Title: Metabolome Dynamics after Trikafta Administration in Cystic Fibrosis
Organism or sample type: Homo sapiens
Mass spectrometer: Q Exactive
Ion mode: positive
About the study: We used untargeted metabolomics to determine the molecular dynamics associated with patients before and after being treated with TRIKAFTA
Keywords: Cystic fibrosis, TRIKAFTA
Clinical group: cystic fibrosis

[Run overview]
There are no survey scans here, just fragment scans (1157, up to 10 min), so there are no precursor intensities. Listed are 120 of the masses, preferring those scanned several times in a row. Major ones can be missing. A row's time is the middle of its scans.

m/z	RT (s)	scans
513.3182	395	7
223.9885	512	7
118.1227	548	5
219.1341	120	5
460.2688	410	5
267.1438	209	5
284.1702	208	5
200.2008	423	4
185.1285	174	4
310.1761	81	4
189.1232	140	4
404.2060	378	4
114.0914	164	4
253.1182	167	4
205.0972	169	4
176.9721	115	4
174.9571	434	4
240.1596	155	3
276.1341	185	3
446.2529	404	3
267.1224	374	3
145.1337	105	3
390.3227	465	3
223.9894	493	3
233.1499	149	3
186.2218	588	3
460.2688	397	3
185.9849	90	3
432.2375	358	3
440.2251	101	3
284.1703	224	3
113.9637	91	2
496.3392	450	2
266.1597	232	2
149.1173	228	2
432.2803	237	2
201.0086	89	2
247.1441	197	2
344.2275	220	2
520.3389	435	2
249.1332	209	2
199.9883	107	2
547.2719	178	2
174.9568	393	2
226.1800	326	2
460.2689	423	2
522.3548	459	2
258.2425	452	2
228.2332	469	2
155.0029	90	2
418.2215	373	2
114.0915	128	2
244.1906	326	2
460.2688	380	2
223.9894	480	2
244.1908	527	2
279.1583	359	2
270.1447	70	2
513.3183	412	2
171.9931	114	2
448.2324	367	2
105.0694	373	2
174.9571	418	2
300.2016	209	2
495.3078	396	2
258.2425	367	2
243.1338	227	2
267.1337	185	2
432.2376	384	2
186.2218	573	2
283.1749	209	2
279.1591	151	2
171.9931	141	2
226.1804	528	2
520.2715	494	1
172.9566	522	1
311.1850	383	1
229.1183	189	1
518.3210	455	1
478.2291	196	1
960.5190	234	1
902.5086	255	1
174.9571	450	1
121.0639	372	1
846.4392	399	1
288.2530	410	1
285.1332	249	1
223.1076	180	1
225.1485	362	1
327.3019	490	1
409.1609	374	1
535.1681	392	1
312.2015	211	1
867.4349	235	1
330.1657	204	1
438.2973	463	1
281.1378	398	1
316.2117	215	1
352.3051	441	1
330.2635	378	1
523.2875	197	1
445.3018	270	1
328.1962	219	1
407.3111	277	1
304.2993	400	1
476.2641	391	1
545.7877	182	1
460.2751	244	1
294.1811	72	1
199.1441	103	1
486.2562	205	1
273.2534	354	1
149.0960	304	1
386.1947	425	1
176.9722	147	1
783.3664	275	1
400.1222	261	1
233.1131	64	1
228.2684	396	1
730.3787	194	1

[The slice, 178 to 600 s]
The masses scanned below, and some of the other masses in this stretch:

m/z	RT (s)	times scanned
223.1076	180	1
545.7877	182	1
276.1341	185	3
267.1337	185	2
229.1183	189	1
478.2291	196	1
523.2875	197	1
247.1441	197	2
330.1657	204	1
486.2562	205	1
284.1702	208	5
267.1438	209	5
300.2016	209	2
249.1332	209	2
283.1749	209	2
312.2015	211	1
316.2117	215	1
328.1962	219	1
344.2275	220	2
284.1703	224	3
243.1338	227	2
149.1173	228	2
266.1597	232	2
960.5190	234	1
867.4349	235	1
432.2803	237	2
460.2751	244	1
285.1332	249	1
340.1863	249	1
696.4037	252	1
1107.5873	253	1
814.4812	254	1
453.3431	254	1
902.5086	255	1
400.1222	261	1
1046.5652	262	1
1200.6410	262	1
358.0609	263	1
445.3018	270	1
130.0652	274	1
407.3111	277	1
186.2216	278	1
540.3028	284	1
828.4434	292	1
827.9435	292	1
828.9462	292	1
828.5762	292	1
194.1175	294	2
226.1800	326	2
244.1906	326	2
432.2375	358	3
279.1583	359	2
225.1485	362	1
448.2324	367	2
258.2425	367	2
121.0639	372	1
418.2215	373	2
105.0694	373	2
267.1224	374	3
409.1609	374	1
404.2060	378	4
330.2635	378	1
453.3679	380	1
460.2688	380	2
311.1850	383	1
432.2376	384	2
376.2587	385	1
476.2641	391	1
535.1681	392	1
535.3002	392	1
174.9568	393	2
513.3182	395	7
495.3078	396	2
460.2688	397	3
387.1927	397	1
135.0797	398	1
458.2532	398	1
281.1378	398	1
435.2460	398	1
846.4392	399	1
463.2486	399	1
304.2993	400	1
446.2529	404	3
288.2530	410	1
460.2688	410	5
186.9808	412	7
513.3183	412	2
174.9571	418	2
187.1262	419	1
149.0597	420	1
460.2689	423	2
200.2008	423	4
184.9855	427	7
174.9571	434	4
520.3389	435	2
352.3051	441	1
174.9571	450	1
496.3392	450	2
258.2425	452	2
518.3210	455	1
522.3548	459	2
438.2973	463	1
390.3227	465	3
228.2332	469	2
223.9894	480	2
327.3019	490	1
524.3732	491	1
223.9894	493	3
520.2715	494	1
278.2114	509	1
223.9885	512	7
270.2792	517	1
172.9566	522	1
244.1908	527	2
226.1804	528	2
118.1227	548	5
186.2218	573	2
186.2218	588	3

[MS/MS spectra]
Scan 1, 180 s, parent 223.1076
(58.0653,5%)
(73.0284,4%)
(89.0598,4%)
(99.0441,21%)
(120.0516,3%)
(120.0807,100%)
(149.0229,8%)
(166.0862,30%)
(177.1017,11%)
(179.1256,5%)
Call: Likely Glycyl-phenylalanine, NCC(=O)NC(Cc1ccccc1)C(=O)O or a close isomer (C11H14N2O3, [M+H]+). Confidence 0.90.
Peak formulas, by exact mass: 58.0653 = C3H8N+; 73.0284 = C3H5O2+; 99.0441 = C5H7O2+; 120.0807 = C8H10N+; 149.0229 = C8H5O3+; 166.0862 = C9H12NO2+; 177.1017 = C10H13N2O+

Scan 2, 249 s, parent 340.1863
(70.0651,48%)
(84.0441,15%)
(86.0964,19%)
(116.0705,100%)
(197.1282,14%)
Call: [M+H]+ of C16H25N3O5; a weak lead is CCC(C)C(NC(=O)C1CCC(=O)N1)C(=O)N1CCCC1C(=O)O or something close to it. Confidence 0.60.
Peak formulas, by exact mass: 70.0651 = C4H8N+; 84.0441 = C4H6NO+; 86.0964 = C5H12N+; 116.0705 = C5H10NO2+; 197.1282 = C10H17N2O2+

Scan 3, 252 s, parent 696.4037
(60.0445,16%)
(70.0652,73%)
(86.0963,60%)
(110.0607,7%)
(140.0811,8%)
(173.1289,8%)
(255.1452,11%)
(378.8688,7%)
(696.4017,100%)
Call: Ion C31H54N9O9+, likely [M+H]+ of C31H53N9O9; structure open. Confidence 0.91. Class: Polypeptides. A better scan would help confirm this.
Peak formulas, by exact mass: 60.0445 = C2H6NO+; 70.0652 = C4H8N+; 86.0963 = C5H12N+; 110.0607 = C6H8NO+; 140.0811 = C6H10N3O+; 173.1289 = C8H17N2O2+; 255.1452 = C11H19N4O3+; 696.4017 = C31H54N9O9+ precursor

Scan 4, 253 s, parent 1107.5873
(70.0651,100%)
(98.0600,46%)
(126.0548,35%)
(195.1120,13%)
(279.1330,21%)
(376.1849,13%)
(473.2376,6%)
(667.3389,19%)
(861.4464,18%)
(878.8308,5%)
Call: Small ions: 126.0548 C6H8NO2+, 98.0600 C5H8NO+, 70.0651 C4H8N+.

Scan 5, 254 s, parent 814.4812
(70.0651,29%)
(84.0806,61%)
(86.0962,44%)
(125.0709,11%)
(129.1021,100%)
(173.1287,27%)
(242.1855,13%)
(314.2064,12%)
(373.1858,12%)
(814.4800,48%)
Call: Small ions: 129.1021 C6H13N2O+, 125.0709 C6H9N2O+, 86.0962 C5H12N+, 84.0806 C5H10N+, 70.0651 C4H8N+.

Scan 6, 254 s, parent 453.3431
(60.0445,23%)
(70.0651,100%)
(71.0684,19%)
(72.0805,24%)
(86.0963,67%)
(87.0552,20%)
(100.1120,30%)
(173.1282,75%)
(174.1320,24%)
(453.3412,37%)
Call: [M+H]+ of C24H44N4O4; best candidate, uncertain: O=C1CCCCC(=O)NCCCCCCNC(=O)CCCCC(=O)NCCCCCCN1. Confidence 0.58. Class: Lactams. A better scan would help confirm this.
Peak formulas, by exact mass: 60.0445 = C2H6NO+; 70.0651 = C4H8N+; 72.0805 = C4H10N+; 86.0963 = C5H12N+; 87.0552 = C3H7N2O+; 100.1120 = C6H14N+; 173.1282 = C8H17N2O2+; 453.3412 = C24H45N4O4+ precursor
Chance of each structure for C24H44N4O4 [M+H]+: O=C1CCCCC(=O)NCCCCCCNC(=O)CCCCC(=O)NCCCCCCN1, p=0.58; O=C1CCCCCNC(=O)CCCCCNC(=O)CCCCCNC(=O)CCCCCN1, p=0.03; none of these, p=0.39

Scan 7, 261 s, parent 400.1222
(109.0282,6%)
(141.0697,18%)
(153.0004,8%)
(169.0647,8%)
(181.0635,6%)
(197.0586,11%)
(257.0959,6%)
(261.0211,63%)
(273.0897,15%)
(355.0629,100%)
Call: Best ion formula, uncertain: C21H22NO5S+. Confidence 0.77.
Peak formulas, by exact mass: 109.0282 = C6H5O2+; 141.0697 = C11H9+; 153.0004 = C7H5O2S+; 169.0647 = C12H9O+; 197.0586 = C13H9O2+; 257.0959 = C19H13O+; 261.0211 = C13H9O4S+; 273.0897 = C19H13O2+; 355.0629 = C19H15O5S+

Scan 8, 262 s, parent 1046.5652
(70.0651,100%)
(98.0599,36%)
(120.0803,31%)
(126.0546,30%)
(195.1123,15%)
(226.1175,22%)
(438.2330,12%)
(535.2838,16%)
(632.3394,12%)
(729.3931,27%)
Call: Small ions: 126.0546 C6H8NO2+, 120.0803 C8H10N+, 98.0599 C5H8NO+, 70.0651 C4H8N+.

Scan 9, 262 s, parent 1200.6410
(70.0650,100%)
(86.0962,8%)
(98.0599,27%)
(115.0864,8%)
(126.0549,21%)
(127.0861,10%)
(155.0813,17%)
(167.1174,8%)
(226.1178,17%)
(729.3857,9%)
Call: Best ion formula, uncertain: C59H86N13O14+. Confidence 0.53.
Peak formulas, by exact mass: 70.0650 = C4H8N+; 86.0962 = C5H12N+; 98.0599 = C5H8NO+; 115.0864 = C5H11N2O+; 126.0549 = C6H8NO2+; 127.0861 = C6H11N2O+; 155.0813 = C7H11N2O2+; 167.1174 = C9H15N2O+; 226.1178 = C10H16N3O3+

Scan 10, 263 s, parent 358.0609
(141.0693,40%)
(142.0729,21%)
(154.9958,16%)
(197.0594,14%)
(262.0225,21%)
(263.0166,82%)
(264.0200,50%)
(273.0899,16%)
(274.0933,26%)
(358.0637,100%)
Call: Reads as metal adduct ion. Confidence 0.66.

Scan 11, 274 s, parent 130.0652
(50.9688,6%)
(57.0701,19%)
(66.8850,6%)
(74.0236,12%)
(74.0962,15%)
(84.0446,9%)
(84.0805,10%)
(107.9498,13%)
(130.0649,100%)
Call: Best ion formula, uncertain: C9H8N+. May be an in-source fragment.

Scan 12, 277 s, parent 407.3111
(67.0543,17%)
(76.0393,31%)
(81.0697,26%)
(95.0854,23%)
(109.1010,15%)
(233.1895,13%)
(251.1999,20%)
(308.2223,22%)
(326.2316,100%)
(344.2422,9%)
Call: Best ion formula, uncertain: C20H43N2O6+. Confidence 0.74.
Peak formulas, by exact mass: 67.0543 = C5H7+; 76.0393 = C2H6NO2+; 81.0697 = C6H9+; 95.0854 = C7H11+; 109.1010 = C8H13+; 308.2223 = C18H30NO3+; 326.2316 = C18H32NO4+; 344.2422 = C18H34NO5+
Chance of each structure for C20H39NO6 [M+NH4]+: O=C(O)CCCNC(=O)CCCCCCCC(O)C(O)CCCCCCO (in silico), p=0.09; O=C(O)CNC(=O)CCCCCCCC(O)C(O)CCCCCCCCO (in silico), p=0.04; none of these, p=0.87

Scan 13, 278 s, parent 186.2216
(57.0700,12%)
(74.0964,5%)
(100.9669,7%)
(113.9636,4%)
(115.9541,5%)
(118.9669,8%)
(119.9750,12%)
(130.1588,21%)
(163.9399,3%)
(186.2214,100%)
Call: Ion formula C12H28N+; adduct and structure open.

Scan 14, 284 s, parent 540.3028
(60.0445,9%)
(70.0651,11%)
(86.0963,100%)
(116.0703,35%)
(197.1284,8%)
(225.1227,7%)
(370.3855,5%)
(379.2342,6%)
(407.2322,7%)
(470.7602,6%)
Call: Ion C25H42N5O8+, likely [M+H]+ of C25H41N5O8; structure open. Confidence 0.80. Class: Polypeptides.
Peak formulas, by exact mass: 60.0445 = C2H6NO+; 70.0651 = C4H8N+; 86.0963 = C5H12N+; 116.0703 = C5H10NO2+; 197.1284 = C10H17N2O2+; 225.1227 = C11H17N2O3+; 379.2342 = C19H31N4O4+

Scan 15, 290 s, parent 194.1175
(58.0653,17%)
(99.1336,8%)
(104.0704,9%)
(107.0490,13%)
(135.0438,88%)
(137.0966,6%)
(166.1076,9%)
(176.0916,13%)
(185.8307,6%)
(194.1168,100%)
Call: [M]+ of C11H16NO2; best candidate, uncertain: (4-carboxyphenyl)methyl-trimethylazanium, C[N+](C)(C)Cc1ccc(C(=O)O)cc1. Confidence 0.55.
Peak formulas, by exact mass: 58.0653 = C3H8N+; 104.0704 = C4H10NO2+; 107.0490 = C7H7O+; 135.0438 = C8H7O2+; 137.0966 = C9H13O+; 194.1168 = C11H16NO2+ precursor
Chance of each structure for C11H16NO2 [M]+: (4-carboxyphenyl)methyl-trimethylazanium, C[N+](C)(C)Cc1ccc(C(=O)O)cc1, p=0.55; (3-carboxyphenyl)methyl-trimethylazanium, C[N+](C)(C)Cc1cccc(C(=O)O)c1, p=0.06; none of these, p=0.39

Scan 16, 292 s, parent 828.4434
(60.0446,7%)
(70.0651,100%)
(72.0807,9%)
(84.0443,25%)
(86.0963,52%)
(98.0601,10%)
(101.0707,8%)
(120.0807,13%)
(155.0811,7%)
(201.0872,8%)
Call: Best ion formula, uncertain: C48H58N7O6+. Confidence 0.54.
Peak formulas, by exact mass: 60.0446 = C2H6NO+; 70.0651 = C4H8N+; 72.0807 = C4H10N+; 84.0443 = C4H6NO+; 86.0963 = C5H12N+; 98.0601 = C5H8NO+; 101.0707 = C4H9N2O+; 120.0807 = C8H10N+; 155.0811 = C7H11N2O2+

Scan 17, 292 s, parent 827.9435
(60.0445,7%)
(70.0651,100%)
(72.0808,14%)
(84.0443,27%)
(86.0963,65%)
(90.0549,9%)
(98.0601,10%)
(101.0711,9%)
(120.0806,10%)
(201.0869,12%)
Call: Small ions: 120.0806 C8H10N+, 101.0711 C4H9N2O+, 98.0601 C5H8NO+, 90.0549 C3H8NO2+, 86.0963 C5H12N+, 84.0443 C4H6NO+, 72.0808 C4H10N+, 70.0651 C4H8N+, 60.0445 C2H6NO+.

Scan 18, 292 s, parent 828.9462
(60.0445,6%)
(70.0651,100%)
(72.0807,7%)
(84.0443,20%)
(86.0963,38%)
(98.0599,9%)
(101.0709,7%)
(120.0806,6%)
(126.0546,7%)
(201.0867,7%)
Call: Small ions: 126.0546 C6H8NO2+, 120.0806 C8H10N+, 101.0709 C4H9N2O+, 98.0599 C5H8NO+, 86.0963 C5H12N+, 84.0443 C4H6NO+, 72.0807 C4H10N+, 70.0651 C4H8N+, 60.0445 C2H6NO+.

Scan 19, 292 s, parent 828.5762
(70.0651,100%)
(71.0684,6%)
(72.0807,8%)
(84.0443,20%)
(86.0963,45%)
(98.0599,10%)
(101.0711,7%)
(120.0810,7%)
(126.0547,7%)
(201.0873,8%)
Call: Small ions: 126.0547 C6H8NO2+, 120.0810 C8H10N+, 101.0711 C4H9N2O+, 98.0599 C5H8NO+, 86.0963 C5H12N+, 84.0443 C4H6NO+, 72.0807 C4H10N+, 70.0651 C4H8N+.

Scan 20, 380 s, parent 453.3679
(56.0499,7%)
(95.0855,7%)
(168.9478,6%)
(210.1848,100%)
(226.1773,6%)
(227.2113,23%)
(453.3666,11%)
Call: Best ion formula, uncertain: C26H49N2O4+. Confidence 0.85.
Peak formulas, by exact mass: 56.0499 = C3H6N+; 95.0855 = C7H11+; 210.1848 = C13H24NO+; 227.2113 = C13H27N2O+; 453.3666 = C26H49N2O4+ precursor

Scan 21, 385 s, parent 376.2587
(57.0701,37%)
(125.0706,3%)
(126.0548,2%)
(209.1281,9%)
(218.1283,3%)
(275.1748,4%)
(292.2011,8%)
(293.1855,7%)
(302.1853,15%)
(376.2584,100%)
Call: Likely CC(C)(C)C(=O)Nc1cc(NC(=O)C(C)(C)C)cc(NC(=O)C(C)(C)C)c1 (C21H33N3O3, [M+H]+). Confidence 0.75. Class: Benzene and substituted derivatives.
Peak formulas, by exact mass: 57.0701 = C4H9+ from *C(C)(C)C; 125.0706 = C6H9N2O+; 126.0548 = C6H8NO2+; 209.1281 = C11H17N2O2+; 218.1283 = C12H16N3O+; 275.1748 = C16H23N2O2+ from *c1cc(NC(=O)C(C)(C)C)cc(NC(=O)C(C)(C)C)c1; 292.2011 = C16H26N3O2+ from *Nc1cc(NC(=O)C(C)(C)C)cc(NC(=O)C(C)(C)C)c1; 293.1855 = C16H25N2O3+; 302.1853 = C17H24N3O2+; 376.2584 = C21H34N3O3+ precursor
Chance of each structure for C21H33N3O3 [M+H]+: CC(C)(C)C(=O)Nc1cc(NC(=O)C(C)(C)C)cc(NC(=O)C(C)(C)C)c1, p=0.75; none of these, p=0.25

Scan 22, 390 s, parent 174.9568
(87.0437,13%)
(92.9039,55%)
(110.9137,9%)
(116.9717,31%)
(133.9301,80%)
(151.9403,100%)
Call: Reads as inorganic or metal-containing ion. Confidence 0.80.

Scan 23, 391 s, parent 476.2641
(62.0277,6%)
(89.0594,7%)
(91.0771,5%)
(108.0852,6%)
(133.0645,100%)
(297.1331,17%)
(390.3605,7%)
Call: Best ion formula, uncertain: C26H38NO7+. Confidence 0.75.
Peak formulas, by exact mass: 133.0645 = C9H9O+; 297.1331 = C15H21O6+

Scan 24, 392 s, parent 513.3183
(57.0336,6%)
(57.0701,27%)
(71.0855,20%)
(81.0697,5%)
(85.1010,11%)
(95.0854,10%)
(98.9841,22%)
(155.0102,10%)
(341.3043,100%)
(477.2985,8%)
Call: Probably LPG 18:0, C24H49O9P, as [M+H]+. Confidence 0.71.
Peak formulas, by exact mass: 57.0336 = C3H5O+; 57.0701 = C4H9+; 71.0855 = C5H11+; 81.0697 = C6H9+; 85.1010 = C6H13+; 95.0854 = C7H11+; 98.9841 = H4O4P+; 155.0102 = C3H8O5P+; 341.3043 = C21H41O3+; 477.2985 = C24H46O7P+

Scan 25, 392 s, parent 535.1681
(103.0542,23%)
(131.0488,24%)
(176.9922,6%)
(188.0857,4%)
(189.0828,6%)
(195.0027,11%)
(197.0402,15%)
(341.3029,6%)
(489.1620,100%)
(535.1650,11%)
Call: [M+H]+ of C26H25F3N2O7; best candidate, uncertain: CC(C)(C(=O)O)c1cc2cc(NC(=O)C3(c4ccc5c(c4)OC(F)(F)O5)CC3)c(F)cc2n1CC(O)CO. Confidence 0.67.
Peak formulas, by exact mass: 103.0542 = C8H7+; 131.0488 = C9H7O+; 489.1620 = C25H24F3N2O5+; 535.1650 = C26H26F3N2O7+ precursor
Chance of each structure for C26H25F3N2O7 [M+H]+: CC(C)(C(=O)O)c1cc2cc(NC(=O)C3(c4ccc5c(c4)OC(F)(F)O5)CC3)c(F)cc2n1CC(O)CO, p=0.67; none of these, p=0.33

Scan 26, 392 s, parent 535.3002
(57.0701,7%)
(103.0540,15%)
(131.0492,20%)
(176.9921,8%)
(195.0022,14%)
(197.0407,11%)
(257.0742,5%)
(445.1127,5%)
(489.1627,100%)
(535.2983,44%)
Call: Comes out with scan 24, and together they fit one molecule, C24H49O9P, as [M+H]+ there and [M+Na]+ here. That would make the ion C24H49NaO9P+.

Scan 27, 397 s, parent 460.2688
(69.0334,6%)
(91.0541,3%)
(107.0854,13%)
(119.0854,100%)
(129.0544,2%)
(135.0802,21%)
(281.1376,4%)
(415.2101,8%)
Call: Formula candidates: C26H38NO6+ 0.87. If C26H38NO6+: assigned product ions: 415.2101 C24H31O6+, 135.0802 C9H11O+, 119.0854 C9H11+, 107.0854 C8H11+, 69.0334 C4H5O+. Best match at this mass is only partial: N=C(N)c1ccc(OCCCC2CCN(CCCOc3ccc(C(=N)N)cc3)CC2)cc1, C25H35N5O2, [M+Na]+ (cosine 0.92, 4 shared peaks).

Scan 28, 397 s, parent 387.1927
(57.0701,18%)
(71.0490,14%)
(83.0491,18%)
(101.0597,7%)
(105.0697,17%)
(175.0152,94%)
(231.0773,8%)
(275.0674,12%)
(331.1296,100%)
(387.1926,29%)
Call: Best ion formula, uncertain: C21H27N2O5+. Confidence 0.75.
Peak formulas, by exact mass: 57.0701 = C4H9+; 71.0490 = C4H7O+; 83.0491 = C5H7O+; 101.0597 = C5H9O2+; 105.0697 = C8H9+; 331.1296 = C17H19N2O5+; 387.1926 = C21H27N2O5+ precursor

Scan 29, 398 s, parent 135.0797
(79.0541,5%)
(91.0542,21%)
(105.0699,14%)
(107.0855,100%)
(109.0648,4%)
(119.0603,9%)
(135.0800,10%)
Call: Ion C9H11O+, likely [M+H]+ of C9H10O; structure open. Confidence 0.88.
Peak formulas, by exact mass: 79.0541 = C6H7+; 91.0542 = C7H7+; 105.0699 = C8H9+; 107.0855 = C8H11+; 109.0648 = C7H9O+; 135.0800 = C9H11O+ precursor
Chance of each structure for C9H10O [M+H]+: 3,4-Dimethylbenzaldehyde, Cc1ccc(C=O)cc1C, p=0.15; 2,4-Dimethylbenzaldehyde, Cc1ccc(C=O)c(C)c1, p=0.07; 3,5-Dimethylbenzaldehyde, Cc1cc(C)cc(C=O)c1, p=0.04; none of these, p=0.74

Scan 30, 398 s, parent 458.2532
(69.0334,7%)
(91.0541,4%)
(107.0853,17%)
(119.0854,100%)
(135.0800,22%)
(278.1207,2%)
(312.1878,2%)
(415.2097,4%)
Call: Formula candidates: C26H36NO6+ 0.88. If C26H36NO6+: fragment formulas: 135.0800 C9H11O+, 119.0854 C9H11+, 107.0853 C8H11+, 91.0541 C7H7+, 69.0334 C4H5O+.

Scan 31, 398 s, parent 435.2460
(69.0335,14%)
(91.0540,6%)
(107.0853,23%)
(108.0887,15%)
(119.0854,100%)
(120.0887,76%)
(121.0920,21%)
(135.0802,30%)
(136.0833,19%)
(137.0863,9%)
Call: Small ions: 135.0802 C9H11O+, 119.0854 C9H11+, 107.0853 C8H11+, 91.0540 C7H7+, 69.0335 C4H5O+.

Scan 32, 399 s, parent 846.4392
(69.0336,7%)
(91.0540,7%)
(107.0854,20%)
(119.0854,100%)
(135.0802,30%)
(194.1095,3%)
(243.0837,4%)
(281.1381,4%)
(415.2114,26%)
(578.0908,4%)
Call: Small ions: 135.0802 C9H11O+, 119.0854 C9H11+, 107.0854 C8H11+, 91.0540 C7H7+, 69.0336 C4H5O+.

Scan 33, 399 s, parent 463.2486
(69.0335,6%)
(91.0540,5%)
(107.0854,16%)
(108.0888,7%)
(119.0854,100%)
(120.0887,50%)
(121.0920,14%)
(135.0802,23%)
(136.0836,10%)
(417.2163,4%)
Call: Small ions: 135.0802 C9H11O+, 119.0854 C9H11+, 107.0854 C8H11+, 69.0335 C4H5O+.

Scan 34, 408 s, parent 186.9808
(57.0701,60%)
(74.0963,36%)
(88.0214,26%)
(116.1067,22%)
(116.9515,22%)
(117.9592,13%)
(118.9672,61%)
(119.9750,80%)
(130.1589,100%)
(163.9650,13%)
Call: Reads as inorganic or metal-containing ion. A better scan would help confirm this. Confidence 0.78.

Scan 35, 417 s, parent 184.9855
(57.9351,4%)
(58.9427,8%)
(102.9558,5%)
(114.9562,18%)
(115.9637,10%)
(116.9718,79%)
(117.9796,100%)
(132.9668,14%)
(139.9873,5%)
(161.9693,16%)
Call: Reads as inorganic or metal-containing ion. Confidence 0.80.

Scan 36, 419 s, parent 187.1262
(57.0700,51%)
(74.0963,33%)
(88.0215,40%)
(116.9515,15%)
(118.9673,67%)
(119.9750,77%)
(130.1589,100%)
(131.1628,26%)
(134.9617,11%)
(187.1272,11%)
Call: Best ion formula, uncertain: C9H19N2S+. This spectrum alone may not be enough to confirm it.

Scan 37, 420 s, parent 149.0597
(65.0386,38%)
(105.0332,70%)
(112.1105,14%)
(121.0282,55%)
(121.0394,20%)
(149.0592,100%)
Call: Ion C9H9O2+, likely [M+H]+ of C9H8O2; structure open. Confidence 0.90.
Peak formulas, by exact mass: 65.0386 = C5H5+; 105.0332 = C7H5O+; 121.0282 = C7H5O2+; 149.0592 = C9H9O2+ precursor
Chance of each structure for C9H8O2 [M+H]+: 5-(furan-3-yl)pent-4-en-2-yn-1-ol, OCC#CC=Cc1ccoc1, p=0.22; 2H-1,5-benzodioxepine, C1=COc2ccccc2OC1, p=0.12; Vinyl benzoate, C=COC(=O)c1ccccc1, p=0.10; none of these, p=0.56

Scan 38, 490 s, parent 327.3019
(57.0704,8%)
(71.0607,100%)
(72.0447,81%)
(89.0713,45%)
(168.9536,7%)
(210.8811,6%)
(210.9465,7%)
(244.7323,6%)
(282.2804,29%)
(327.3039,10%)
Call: Ion C19H39N2O2+, likely [M+H]+ of C19H38N2O2; structure open. Confidence 0.93.
Peak formulas, by exact mass: 57.0704 = C4H9+; 71.0607 = C3H7N2+; 72.0447 = C3H6NO+; 89.0713 = C3H9N2O+; 327.3039 = C19H39N2O2+ precursor
Chance of each structure for C19H38N2O2 [M+H]+: CCCCCCCCCCCCCCCC(=O)NCCNC=O (in silico), p=0.07; N-(3-amino-3-oxopropyl)hexadecanamide, CCCCCCCCCCCCCCCC(=O)NCCC(N)=O, p=0.04; none of these, p=0.89

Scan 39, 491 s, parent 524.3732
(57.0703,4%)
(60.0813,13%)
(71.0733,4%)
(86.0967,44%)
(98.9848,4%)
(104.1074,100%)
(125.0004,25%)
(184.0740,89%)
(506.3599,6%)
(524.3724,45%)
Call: Fragments are those of a lysophosphatidylcholine. Mass fits LPC 18:0, C26H54NO7P, as [M+H]+.
Peak formulas, by exact mass: 57.0703 = C4H9+; 60.0813 = C3H10N+; 86.0967 = C5H12N+; 104.1074 = C5H14NO+; 125.0004 = C2H6O4P+; 184.0740 = C5H15NO4P+; 506.3599 = C26H53NO6P+; 524.3724 = C26H55NO7P+ precursor

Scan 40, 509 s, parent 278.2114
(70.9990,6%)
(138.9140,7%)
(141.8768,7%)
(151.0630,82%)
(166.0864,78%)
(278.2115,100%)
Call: [M+H]+ of C17H27NO2; best candidate, uncertain: 2-Ethylhexyl 4-(dimethylamino)benzoate, CCCCC(CC)COC(=O)c1ccc(N(C)C)cc1. Confidence 0.66.
Peak formulas, by exact mass: 151.0630 = C8H9NO2+•; 166.0864 = C9H12NO2+; 278.2115 = C17H28NO2+ precursor
Chance of each structure for C17H27NO2 [M+H]+: 2-Ethylhexyl 4-(dimethylamino)benzoate, CCCCC(CC)COC(=O)c1ccc(N(C)C)cc1, p=0.66; Terbucarb, CNC(=O)Oc1c(C(C)(C)C)cc(C)cc1C(C)(C)C, p=0.17; octyl 4-(dimethylamino)benzoate, CCCCCCCCOC(=O)c1ccc(N(C)C)cc1, p=0.04; none of these, p=0.13

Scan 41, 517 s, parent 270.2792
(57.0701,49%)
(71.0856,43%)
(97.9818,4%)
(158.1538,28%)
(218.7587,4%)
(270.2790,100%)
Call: Ion C17H36NO+, likely [M+H]+ of C17H35NO; structure open. Confidence 0.97.
Peak formulas, by exact mass: 57.0701 = C4H9+; 71.0856 = C5H11+; 158.1538 = C9H20NO+; 270.2790 = C17H36NO+ precursor
Chance of each structure for C17H35NO [M+H]+: N,N-bis(2-ethylhexyl)formamide, CCCCC(CC)CN(C=O)CC(CC)CCCC, p=0.28; N,N-dioctylformamide, CCCCCCCCN(C=O)CCCCCCCC, p=0.06; N-octylnonanamide, CCCCCCCCNC(=O)CCCCCCCC, p=0.04; none of these, p=0.62

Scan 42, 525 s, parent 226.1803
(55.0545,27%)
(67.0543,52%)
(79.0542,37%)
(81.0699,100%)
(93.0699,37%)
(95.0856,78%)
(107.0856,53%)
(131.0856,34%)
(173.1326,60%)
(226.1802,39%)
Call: Ion formula C13H24NO2+; adduct and structure open. Confidence 1.00.
Peak formulas, by exact mass: 55.0545 = C4H7+; 67.0543 = C5H7+; 79.0542 = C6H7+; 81.0699 = C6H9+; 93.0699 = C7H9+; 95.0856 = C7H11+; 107.0856 = C8H11+; 131.0856 = C10H11+; 173.1326 = C13H17+; 226.1802 = C13H24NO2+ precursor

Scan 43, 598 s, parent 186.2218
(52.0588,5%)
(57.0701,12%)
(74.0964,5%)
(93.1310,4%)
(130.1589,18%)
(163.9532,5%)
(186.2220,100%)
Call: Ion formula C12H28N+; adduct and structure open. Confidence 1.00. Class: Organonitrogen compounds.
Peak formulas, by exact mass: 57.0701 = C4H9+; 74.0964 = C4H12N+; 130.1589 = C8H20N+; 186.2220 = C12H28N+ precursor

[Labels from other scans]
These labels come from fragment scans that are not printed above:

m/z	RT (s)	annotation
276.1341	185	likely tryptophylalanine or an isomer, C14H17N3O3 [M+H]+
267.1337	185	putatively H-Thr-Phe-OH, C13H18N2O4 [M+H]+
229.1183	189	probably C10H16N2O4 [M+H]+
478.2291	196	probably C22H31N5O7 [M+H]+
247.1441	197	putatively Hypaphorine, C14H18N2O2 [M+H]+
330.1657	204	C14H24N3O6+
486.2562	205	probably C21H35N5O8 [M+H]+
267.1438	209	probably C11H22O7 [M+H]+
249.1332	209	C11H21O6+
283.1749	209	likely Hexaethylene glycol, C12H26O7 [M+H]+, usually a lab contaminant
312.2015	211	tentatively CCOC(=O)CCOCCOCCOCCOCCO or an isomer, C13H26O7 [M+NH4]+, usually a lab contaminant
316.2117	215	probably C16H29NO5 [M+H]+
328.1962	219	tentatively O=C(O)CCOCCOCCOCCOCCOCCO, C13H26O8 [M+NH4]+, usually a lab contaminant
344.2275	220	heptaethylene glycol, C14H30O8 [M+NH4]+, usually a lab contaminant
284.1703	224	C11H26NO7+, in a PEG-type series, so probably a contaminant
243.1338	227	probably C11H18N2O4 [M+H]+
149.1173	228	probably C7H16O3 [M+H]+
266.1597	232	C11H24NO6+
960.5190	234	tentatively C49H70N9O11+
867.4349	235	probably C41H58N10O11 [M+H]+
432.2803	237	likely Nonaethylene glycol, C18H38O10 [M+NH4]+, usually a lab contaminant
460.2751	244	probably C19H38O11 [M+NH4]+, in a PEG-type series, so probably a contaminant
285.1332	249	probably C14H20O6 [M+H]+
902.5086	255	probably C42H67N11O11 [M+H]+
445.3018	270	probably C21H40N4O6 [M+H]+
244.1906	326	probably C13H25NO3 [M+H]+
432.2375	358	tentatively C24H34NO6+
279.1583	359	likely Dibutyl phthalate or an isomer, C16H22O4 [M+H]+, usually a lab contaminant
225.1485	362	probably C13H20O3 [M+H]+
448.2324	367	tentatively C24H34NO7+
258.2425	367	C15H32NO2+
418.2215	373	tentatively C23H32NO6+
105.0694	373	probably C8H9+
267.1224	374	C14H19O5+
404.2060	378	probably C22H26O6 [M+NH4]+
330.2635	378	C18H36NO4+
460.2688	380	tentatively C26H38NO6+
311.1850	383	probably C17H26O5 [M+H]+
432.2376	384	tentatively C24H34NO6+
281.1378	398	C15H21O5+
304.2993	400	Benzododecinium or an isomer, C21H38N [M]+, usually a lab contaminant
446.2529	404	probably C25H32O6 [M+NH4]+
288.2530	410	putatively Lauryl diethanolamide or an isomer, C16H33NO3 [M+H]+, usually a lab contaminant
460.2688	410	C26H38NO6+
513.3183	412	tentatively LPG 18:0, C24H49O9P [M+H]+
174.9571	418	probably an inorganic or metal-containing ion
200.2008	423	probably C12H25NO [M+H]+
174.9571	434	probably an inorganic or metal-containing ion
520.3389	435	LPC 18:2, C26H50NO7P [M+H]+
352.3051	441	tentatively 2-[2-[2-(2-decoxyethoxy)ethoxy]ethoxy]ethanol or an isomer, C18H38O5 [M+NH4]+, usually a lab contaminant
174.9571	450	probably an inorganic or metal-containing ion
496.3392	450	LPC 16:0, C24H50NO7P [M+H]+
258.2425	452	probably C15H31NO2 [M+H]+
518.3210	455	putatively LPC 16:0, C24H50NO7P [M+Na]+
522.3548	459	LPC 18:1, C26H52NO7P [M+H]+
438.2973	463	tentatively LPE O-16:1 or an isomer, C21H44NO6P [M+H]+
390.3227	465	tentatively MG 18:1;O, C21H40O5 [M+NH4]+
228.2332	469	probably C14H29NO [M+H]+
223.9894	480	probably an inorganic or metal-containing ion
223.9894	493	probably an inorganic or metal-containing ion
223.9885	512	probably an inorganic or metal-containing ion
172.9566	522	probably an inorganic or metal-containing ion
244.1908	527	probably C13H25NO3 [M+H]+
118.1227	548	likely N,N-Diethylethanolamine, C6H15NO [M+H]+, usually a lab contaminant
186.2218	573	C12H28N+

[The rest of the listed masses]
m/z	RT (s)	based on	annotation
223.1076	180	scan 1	likely Glycyl-phenylalanine or an isomer, C11H14N2O3 [M+H]+
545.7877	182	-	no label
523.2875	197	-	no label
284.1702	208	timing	probably [M+NH4]+ of the molecule that gives 267.1438 (C11H22O7)
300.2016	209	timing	probably [M+NH4]+ of the molecule that gives 283.1749 (likely Hexaethylene glycol), usually a lab contaminant
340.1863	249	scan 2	tentatively CCC(C)C(NC(=O)C1CCC(=O)N1)C(=O)N1CCCC1C(=O)O or an isomer, C16H25N3O5 [M+H]+
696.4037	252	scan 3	probably C31H53N9O9 [M+H]+
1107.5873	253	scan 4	no label
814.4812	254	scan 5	no label
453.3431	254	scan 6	tentatively O=C1CCCCC(=O)NCCCCCCNC(=O)CCCCC(=O)NCCCCCCN1, C24H44N4O4 [M+H]+, usually a lab contaminant
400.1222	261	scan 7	tentatively C21H22NO5S+
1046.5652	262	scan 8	no label
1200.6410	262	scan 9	tentatively C59H86N13O14+
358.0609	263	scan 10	probably a metal adduct ion
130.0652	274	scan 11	tentatively C9H8N+
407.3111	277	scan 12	tentatively C20H43N2O6+
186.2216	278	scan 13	probably C12H28N+
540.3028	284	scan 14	probably C25H41N5O8 [M+H]+
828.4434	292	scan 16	tentatively C48H58N7O6+
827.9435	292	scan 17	no label
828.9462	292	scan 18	no label
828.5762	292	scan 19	no label
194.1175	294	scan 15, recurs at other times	tentatively (4-carboxyphenyl)methyl-trimethylazanium, C11H16NO2 [M]+, usually a lab contaminant (perhaps background, or a peak's tail)
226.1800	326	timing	probably [M+H-H2O]+ of the molecule that gives 244.1906 (C13H25NO3)
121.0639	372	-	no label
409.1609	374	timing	probably [M+Na]+ of the molecule that gives 404.2060 (C22H26O6)
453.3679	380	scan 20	tentatively C26H49N2O4+
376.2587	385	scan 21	likely CC(C)(C)C(=O)Nc1cc(NC(=O)C(C)(C)C)cc(NC(=O)C(C)(C)C)c1, C21H33N3O3 [M+H]+, usually a lab contaminant
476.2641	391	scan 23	tentatively C26H38NO7+
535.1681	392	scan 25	tentatively CC(C)(C(=O)O)c1cc2cc(NC(=O)C3(c4ccc5c(c4)OC(F)(F)O5)CC3)c(F)cc2n1CC(O)CO, C26H25F3N2O7 [M+H]+
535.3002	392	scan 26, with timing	probably [M+Na]+ of the molecule that gives 513.3182 (likely LPG 18:0)
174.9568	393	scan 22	probably an inorganic or metal-containing ion
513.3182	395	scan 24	likely LPG 18:0, C24H49O9P [M+H]+
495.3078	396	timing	probably [M+H-H2O]+ of the molecule that gives 513.3182 (likely LPG 18:0)
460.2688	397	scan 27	no label
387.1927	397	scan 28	tentatively C21H27N2O5+
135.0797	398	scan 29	probably C9H10O [M+H]+
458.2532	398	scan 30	no label
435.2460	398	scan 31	no label
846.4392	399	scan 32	no label
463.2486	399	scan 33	no label
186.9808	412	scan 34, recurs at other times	probably an inorganic or metal-containing ion (perhaps background, or a peak's tail)
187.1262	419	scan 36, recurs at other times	tentatively C9H19N2S+ (perhaps background, or a peak's tail)
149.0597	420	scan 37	probably C9H8O2 [M+H]+
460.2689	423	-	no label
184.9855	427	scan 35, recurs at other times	probably an inorganic or metal-containing ion (perhaps background, or a peak's tail)
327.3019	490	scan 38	probably C19H38N2O2 [M+H]+
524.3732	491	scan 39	LPC 18:0, C26H54NO7P [M+H]+
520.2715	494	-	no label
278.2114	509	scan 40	tentatively 2-Ethylhexyl 4-(dimethylamino)benzoate, C17H27NO2 [M+H]+
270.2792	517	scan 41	probably C17H35NO [M+H]+
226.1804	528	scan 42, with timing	probably [M+H-H2O]+ of the molecule that gives 244.1908 (C13H25NO3)
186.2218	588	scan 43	C12H28N+

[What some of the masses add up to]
- At 209 s, 2 masses probably come from one molecule, C11H22O7: 267.1438 [M+H]+ and 284.1702 [M+NH4]+.
- At 209 s, 2 masses probably come from one molecule, likely Hexaethylene glycol (C12H26O7), usually a lab contaminant: 283.1749 [M+H]+ and 300.2016 [M+NH4]+.
- At 326 s, 2 masses probably come from one molecule, C13H25NO3: 244.1906 [M+H]+ and 226.1800 [M+H-H2O]+.
- At 378 s, 2 masses probably come from one molecule, C22H26O6: 404.2060 [M+NH4]+ and 409.1609 [M+Na]+.
- At 395 s, 3 masses probably come from one molecule, likely LPG 18:0 (C24H49O9P): 513.3182 [M+H]+, 535.3002 [M+Na]+ and 495.3078 [M+H-H2O]+.
- At 527 s, 2 masses probably come from one molecule, C13H25NO3: 244.1908 [M+H]+ and 226.1804 [M+H-H2O]+.